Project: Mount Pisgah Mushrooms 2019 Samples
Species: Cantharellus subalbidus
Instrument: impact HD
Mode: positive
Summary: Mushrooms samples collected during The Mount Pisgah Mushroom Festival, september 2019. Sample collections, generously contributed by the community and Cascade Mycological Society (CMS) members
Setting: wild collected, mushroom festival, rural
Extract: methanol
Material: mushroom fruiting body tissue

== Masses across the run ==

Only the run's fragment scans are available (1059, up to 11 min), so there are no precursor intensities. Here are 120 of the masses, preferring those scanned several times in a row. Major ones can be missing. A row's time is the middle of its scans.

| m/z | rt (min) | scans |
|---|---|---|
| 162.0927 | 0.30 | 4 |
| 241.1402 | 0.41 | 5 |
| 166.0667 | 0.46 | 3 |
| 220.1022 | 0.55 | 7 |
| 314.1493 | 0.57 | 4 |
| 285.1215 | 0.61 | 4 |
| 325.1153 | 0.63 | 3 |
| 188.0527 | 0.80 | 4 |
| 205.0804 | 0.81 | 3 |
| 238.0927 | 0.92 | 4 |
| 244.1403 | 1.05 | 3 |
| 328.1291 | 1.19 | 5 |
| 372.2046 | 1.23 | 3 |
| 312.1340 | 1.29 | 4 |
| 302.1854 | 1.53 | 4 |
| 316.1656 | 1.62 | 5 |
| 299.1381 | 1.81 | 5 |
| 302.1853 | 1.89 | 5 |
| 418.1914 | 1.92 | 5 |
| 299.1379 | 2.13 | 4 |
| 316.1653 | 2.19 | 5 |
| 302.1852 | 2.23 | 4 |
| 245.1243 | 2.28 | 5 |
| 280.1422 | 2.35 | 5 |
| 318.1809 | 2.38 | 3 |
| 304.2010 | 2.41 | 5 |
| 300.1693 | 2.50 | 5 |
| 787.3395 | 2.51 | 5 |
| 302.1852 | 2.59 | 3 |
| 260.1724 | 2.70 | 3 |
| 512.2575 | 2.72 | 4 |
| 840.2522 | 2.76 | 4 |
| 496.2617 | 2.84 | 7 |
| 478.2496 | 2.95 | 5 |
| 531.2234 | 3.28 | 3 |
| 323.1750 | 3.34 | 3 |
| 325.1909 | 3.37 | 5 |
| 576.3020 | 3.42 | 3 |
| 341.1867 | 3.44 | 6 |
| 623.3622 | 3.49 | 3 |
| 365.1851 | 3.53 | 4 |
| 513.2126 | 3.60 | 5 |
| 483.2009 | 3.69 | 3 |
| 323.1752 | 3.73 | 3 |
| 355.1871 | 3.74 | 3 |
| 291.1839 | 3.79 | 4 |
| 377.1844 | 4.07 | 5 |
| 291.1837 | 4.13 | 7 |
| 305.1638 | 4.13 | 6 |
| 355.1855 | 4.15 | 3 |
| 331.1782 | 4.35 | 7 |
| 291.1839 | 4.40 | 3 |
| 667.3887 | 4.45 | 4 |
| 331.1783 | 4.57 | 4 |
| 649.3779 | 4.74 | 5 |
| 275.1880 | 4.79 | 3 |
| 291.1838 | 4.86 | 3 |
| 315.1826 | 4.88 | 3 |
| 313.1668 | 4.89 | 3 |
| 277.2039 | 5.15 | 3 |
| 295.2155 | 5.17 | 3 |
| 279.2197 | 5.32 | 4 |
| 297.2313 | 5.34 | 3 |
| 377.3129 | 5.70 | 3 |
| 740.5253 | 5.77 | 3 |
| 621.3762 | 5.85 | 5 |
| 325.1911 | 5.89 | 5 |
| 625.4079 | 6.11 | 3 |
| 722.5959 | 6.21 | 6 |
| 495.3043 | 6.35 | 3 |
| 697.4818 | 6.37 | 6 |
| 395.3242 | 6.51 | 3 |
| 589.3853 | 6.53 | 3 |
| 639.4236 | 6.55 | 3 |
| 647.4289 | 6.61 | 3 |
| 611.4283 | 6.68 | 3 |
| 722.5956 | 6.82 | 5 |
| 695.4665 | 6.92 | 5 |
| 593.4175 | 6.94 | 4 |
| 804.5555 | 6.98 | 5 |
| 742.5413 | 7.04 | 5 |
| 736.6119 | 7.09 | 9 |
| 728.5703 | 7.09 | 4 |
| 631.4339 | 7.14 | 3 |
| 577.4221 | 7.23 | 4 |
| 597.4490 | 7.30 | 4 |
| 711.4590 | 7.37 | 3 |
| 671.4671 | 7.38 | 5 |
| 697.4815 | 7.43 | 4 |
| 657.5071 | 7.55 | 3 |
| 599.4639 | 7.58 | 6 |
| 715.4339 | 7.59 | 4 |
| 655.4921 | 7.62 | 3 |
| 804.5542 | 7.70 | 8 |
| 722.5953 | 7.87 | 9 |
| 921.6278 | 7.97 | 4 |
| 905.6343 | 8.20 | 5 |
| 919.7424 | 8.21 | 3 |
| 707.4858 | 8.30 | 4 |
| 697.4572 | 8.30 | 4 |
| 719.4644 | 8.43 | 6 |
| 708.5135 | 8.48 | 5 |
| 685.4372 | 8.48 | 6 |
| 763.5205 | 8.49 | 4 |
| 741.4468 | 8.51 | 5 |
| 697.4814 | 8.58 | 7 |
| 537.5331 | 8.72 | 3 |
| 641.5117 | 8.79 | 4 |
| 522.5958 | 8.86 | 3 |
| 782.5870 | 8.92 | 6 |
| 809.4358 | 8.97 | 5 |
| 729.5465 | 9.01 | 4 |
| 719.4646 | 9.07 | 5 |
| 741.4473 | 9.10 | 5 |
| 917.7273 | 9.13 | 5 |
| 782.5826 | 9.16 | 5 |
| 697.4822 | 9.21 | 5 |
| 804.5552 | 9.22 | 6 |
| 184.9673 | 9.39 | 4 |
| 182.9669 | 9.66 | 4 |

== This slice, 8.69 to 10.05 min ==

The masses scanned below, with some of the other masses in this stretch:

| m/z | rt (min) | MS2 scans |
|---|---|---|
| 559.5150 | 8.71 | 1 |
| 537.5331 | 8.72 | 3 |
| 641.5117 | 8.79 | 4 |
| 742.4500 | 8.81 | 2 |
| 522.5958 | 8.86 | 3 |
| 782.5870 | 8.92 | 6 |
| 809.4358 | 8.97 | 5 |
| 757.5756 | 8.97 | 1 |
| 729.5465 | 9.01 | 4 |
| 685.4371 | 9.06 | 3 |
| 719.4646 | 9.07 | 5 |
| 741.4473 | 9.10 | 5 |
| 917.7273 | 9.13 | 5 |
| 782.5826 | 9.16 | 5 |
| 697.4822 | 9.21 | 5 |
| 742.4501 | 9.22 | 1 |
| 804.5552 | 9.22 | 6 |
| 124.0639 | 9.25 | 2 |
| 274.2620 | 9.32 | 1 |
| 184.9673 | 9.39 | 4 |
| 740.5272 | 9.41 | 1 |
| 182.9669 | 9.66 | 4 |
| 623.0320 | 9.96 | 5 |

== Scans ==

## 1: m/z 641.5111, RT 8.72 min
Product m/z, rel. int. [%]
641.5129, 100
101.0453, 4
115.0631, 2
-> Best ion formula, uncertain: C39H70NaO5+. A better scan would help confirm this.

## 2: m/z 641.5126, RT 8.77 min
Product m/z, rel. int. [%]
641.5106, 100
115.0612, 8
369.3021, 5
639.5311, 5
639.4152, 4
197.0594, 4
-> Best ion formula, uncertain: C39H70NaO5+. A better scan would help confirm this.

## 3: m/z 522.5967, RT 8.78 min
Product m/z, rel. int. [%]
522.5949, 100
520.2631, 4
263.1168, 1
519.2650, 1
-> Best ion formula, uncertain: C36H76N+.

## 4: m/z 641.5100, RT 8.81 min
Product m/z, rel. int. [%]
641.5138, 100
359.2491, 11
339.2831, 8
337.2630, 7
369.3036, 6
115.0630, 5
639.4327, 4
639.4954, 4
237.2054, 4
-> Best ion formula, uncertain: C39H70NaO5+. A better scan would help confirm this.

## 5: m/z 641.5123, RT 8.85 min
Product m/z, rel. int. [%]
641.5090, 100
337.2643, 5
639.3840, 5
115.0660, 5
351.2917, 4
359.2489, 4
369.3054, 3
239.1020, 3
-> Best ion formula, uncertain: C39H70NaO5+. A better scan would help confirm this.

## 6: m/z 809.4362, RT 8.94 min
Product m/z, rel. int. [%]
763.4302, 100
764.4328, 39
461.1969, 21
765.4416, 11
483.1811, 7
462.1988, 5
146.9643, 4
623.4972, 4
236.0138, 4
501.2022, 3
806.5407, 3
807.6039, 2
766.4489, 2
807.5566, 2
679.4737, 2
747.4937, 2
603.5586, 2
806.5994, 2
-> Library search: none. No confident formula. Neutral losses: CO2 to 765.4416, CH2O2 to 763.4302.

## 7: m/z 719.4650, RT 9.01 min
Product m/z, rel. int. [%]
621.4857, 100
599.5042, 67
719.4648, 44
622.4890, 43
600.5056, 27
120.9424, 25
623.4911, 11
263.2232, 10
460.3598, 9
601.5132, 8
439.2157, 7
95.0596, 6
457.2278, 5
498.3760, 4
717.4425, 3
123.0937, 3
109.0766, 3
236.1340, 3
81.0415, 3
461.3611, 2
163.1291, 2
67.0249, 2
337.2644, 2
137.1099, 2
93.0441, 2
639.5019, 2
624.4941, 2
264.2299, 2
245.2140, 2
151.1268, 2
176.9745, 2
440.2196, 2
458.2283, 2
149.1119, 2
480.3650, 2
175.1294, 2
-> A weak lead: PA 36:4, C39H69O8P, [M+Na]+. Confidence 0.51.
Peak formulas, by exact mass: 719.4648: precursor | 621.4857: C39H66NaO4+ (loss of H3PO4) | 599.5042: C37H68NaO4+

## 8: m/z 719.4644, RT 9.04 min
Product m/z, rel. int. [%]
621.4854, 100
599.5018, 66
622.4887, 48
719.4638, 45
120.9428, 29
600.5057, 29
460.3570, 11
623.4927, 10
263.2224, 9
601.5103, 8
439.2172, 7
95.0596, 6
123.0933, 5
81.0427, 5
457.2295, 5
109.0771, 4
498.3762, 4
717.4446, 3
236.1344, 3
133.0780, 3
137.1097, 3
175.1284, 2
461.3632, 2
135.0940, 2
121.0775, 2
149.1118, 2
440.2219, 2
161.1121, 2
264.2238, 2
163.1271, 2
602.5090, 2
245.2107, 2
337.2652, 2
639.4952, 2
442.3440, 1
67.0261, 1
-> A weak lead: PA 36:4, C39H69O8P, [M+Na]+. Confidence 0.51.
Peak formulas, by exact mass: 719.4638: precursor | 621.4854: C39H66NaO4+ (loss of H3PO4) | 599.5018: C37H68NaO4+ | 460.3570: C29H48O4+• | 263.2224: C14H31O4+

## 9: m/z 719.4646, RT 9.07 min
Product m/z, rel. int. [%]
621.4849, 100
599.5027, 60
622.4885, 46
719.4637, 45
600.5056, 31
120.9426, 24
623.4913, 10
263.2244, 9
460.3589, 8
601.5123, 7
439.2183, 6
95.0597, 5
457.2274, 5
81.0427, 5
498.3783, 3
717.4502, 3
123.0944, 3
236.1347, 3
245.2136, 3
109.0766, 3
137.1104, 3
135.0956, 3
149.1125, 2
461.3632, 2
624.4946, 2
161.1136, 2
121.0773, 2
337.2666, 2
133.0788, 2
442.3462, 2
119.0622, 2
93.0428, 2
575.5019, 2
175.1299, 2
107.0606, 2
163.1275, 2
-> A weak lead: PA 36:4, C39H69O8P, [M+Na]+. Confidence 0.51.
Peak formulas, by exact mass: 719.4637: precursor | 621.4849: C39H66NaO4+ (loss of H3PO4) | 599.5027: C37H68NaO4+

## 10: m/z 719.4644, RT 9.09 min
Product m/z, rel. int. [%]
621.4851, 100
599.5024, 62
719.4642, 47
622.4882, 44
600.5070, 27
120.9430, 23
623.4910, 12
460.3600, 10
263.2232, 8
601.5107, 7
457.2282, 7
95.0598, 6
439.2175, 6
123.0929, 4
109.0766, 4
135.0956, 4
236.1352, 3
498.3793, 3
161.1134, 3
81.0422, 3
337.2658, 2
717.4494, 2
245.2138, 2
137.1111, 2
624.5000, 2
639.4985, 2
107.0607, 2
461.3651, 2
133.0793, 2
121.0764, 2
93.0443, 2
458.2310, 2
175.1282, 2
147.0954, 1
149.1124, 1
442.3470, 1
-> A weak lead: PA 36:4, C39H69O8P, [M+Na]+. Confidence 0.51.
Peak formulas, by exact mass: 719.4642: precursor | 621.4851: C39H66NaO4+ (loss of H3PO4) | 599.5024: C37H68NaO4+

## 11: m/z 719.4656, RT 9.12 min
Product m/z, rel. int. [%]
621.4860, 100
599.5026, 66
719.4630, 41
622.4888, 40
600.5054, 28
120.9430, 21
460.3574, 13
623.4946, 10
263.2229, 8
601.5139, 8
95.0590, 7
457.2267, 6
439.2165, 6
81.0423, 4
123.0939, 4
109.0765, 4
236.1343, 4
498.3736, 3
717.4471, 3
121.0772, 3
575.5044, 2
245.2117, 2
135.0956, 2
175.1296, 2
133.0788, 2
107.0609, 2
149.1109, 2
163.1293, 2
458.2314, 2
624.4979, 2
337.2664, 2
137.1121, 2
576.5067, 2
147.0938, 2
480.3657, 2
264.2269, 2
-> A weak lead: PA 36:4, C39H69O8P, [M+Na]+. Confidence 0.51.
Peak formulas, by exact mass: 719.4630: precursor | 621.4860: C39H66NaO4+ (loss of H3PO4) | 599.5026: C37H68NaO4+ | 263.2229: C14H31O4+

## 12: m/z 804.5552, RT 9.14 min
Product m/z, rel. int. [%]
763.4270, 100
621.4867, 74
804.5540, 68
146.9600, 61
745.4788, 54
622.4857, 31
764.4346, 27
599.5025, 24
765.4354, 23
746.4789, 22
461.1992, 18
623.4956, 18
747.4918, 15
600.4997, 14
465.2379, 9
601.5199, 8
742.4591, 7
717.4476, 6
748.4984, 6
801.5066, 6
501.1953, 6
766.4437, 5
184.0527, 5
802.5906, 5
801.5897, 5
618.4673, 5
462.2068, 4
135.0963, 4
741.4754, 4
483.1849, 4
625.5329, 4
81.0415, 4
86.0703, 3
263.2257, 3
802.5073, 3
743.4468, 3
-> Best ion formula, uncertain: C44H80NNaO8P+. Confidence 0.78.
Peak formulas, by exact mass: 804.5540: precursor | 747.4918: C41H73NaO8P+ (loss of C3H7N) | 745.4788: C41H71NaO8P+ (loss of C3H9N) | 717.4476: C39H67NaO8P+ (loss of C5H13N) | 600.4997: C38H66NO4+

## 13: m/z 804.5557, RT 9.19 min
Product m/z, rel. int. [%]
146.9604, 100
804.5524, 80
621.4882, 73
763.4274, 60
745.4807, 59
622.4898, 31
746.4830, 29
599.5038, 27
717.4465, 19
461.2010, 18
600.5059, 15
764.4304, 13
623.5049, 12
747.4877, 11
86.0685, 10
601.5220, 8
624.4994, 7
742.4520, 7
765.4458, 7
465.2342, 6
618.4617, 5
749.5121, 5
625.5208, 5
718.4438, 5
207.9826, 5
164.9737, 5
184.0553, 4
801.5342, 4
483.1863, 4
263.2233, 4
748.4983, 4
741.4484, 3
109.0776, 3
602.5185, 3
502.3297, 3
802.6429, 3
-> A weak lead: PC 36:4, C44H80NO8P, [M+Na]+. Confidence 0.65.
Peak formulas, by exact mass: 804.5524: precursor | 745.4807: C41H71NaO8P+ (loss of C3H9N) | 718.4438: C38H66NNaO8P+ (loss of C6H14) | 717.4465: C39H67NaO8P+ (loss of C5H13N) | 625.5208: C41H69O4+ | 623.5049: C41H67O4+ | 600.5059: C33H72NNaO4P+

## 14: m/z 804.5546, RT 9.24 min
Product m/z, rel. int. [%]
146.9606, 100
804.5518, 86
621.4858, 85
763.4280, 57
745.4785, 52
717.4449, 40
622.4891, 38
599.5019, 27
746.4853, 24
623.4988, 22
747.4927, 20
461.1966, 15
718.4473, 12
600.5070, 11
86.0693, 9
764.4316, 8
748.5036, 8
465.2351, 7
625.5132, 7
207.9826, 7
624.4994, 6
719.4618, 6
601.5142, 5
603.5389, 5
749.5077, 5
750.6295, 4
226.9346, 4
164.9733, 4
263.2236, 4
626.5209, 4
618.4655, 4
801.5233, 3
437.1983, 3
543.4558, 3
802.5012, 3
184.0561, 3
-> A weak lead: PC 36:4, C44H80NO8P, [M+Na]+. Confidence 0.65.
Peak formulas, by exact mass: 804.5518: precursor | 747.4927: C41H73NaO8P+ (loss of C3H7N) | 746.4853: C41H72NaO8P+• | 745.4785: C41H71NaO8P+ (loss of C3H9N) | 719.4618: C39H69NaO8P+ (loss of C5H11N) | 717.4449: C39H67NaO8P+ (loss of C5H13N) | 601.5142: C37H70NaO4+

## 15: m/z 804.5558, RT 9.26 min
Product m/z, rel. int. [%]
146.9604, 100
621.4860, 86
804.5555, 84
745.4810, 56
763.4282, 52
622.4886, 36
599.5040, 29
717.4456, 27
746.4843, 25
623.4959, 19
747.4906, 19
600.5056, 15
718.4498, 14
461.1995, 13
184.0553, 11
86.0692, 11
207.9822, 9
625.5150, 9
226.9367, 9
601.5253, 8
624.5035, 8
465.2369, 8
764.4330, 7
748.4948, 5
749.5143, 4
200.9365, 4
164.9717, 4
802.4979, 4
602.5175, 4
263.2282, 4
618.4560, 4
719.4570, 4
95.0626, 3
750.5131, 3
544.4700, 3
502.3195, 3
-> A weak lead: PC 36:4, C44H80NO8P, [M+Na]+. A better scan would help confirm this. Confidence 0.62.
Peak formulas, by exact mass: 804.5555: precursor | 749.5143: C43H74O8P+ | 747.4906: C41H73NaO8P+ (loss of C3H7N) | 745.4810: C41H71NaO8P+ (loss of C3H9N) | 717.4456: C39H67NaO8P+ (loss of C5H13N) | 465.2369: C23H39NaO6P+ | 164.9717: C5H3NaO3P+

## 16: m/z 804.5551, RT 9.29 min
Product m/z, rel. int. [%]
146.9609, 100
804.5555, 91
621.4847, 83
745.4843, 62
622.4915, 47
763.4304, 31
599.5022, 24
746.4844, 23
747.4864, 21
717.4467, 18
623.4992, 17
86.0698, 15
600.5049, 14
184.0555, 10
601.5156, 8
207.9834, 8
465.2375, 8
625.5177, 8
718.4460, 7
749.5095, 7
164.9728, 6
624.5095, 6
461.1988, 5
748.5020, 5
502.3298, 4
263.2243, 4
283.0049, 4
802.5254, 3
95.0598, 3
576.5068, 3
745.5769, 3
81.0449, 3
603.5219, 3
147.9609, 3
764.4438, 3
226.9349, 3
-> A weak lead: PC 36:4, C44H80NO8P, [M+Na]+. Confidence 0.66.
Peak formulas, by exact mass: 804.5555: precursor | 746.4844: C41H72NaO8P+• | 717.4467: C39H67NaO8P+ (loss of C5H13N) | 622.4915: C35H70NNaO4P+ | 601.5156: C37H70NaO4+ | 502.3298: C26H49NO6P+

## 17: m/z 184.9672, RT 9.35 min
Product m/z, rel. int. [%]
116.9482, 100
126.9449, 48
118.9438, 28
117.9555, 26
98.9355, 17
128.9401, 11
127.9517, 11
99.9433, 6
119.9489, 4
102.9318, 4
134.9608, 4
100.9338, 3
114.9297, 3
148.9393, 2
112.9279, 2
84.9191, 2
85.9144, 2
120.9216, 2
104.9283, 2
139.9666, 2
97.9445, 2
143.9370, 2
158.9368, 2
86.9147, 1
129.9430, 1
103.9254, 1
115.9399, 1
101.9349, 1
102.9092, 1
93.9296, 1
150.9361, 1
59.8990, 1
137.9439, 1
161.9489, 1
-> Likely inorganic or metal-containing ion. Confidence 0.80.

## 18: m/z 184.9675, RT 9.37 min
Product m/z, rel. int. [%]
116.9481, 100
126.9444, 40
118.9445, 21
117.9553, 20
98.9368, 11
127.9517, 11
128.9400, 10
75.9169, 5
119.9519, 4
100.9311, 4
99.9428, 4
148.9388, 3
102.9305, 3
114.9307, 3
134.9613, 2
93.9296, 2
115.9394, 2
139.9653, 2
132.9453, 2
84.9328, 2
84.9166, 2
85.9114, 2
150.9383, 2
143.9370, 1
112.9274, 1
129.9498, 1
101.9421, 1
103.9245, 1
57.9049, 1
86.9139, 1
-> Likely inorganic or metal-containing ion. Confidence 0.80.

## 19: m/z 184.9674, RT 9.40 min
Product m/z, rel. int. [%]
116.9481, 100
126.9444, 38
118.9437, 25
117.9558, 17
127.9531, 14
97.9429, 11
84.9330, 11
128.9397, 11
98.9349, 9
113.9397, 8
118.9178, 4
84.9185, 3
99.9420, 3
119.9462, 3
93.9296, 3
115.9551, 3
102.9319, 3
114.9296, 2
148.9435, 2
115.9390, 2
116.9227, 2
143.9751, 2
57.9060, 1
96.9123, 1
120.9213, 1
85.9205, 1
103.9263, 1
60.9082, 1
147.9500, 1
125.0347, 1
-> Likely inorganic or metal-containing ion. Confidence 0.80.

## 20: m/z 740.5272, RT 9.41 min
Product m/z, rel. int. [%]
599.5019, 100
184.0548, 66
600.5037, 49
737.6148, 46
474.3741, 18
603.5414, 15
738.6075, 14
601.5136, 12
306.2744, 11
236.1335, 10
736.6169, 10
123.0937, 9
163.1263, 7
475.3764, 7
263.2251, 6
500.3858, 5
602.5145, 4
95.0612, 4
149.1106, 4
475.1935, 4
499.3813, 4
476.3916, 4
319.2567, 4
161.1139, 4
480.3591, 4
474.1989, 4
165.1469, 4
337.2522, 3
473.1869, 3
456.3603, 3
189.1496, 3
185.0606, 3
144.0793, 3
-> Fragments are those of a phosphatidylethanolamine. Mass fits PE 36:4, C41H74NO8P, as [M+H]+. Only the total of carbons and double bonds is known.
Peak formulas, by exact mass: 599.5019: C39H67O4+ | 500.3858: C28H55NO4P+

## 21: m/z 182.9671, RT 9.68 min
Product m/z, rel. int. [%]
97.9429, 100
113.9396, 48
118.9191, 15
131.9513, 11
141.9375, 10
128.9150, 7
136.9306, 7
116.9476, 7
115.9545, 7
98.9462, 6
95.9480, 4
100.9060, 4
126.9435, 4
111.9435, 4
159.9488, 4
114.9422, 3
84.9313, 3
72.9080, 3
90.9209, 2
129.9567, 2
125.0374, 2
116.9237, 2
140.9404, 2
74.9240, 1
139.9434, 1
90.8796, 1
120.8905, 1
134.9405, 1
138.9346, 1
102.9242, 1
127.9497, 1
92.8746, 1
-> Likely inorganic or metal-containing ion. Confidence 0.80.

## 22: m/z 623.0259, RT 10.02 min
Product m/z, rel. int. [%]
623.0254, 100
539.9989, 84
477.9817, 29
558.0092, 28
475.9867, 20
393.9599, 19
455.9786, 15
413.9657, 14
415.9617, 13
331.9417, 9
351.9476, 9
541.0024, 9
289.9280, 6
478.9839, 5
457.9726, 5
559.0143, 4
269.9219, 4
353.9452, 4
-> Likely inorganic or metal-containing ion. Confidence 0.80.

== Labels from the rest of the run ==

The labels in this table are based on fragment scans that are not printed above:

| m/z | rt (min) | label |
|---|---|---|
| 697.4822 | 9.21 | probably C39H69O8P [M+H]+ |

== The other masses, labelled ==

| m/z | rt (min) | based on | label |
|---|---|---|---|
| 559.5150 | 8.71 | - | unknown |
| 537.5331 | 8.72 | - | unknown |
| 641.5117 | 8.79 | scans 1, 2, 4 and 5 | tentatively C39H70NaO5+ |
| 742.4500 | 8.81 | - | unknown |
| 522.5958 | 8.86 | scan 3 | tentatively C36H76N+ |
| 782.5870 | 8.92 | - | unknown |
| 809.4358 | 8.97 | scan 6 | unknown |
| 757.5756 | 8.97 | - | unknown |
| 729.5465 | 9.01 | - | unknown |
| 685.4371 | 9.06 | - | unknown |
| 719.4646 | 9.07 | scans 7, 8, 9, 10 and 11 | tentatively PA 36:4, C39H69O8P [M+Na]+ |
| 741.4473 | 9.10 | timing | probably [M+2Na-H]+ of the molecule that gives 719.4646 (tentatively PA 36:4) |
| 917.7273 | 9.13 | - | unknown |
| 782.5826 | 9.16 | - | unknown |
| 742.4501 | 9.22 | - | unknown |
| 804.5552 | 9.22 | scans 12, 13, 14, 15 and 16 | tentatively PC 36:4, C44H80NO8P [M+Na]+ |
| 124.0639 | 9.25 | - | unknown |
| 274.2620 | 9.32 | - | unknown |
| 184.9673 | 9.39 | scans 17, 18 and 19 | probably an inorganic or metal-containing ion |
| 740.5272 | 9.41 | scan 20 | PE 36:4, C41H74NO8P [M+H]+ |
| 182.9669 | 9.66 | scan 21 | probably an inorganic or metal-containing ion |
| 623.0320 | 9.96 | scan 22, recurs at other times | probably an inorganic or metal-containing ion (perhaps background, or a peak's tail) |

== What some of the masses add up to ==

- At 9.07 min, 2 masses probably come from one molecule, tentatively PA 36:4 (C39H69O8P): 719.4646 [M+Na]+ and 741.4473 [M+2Na-H]+.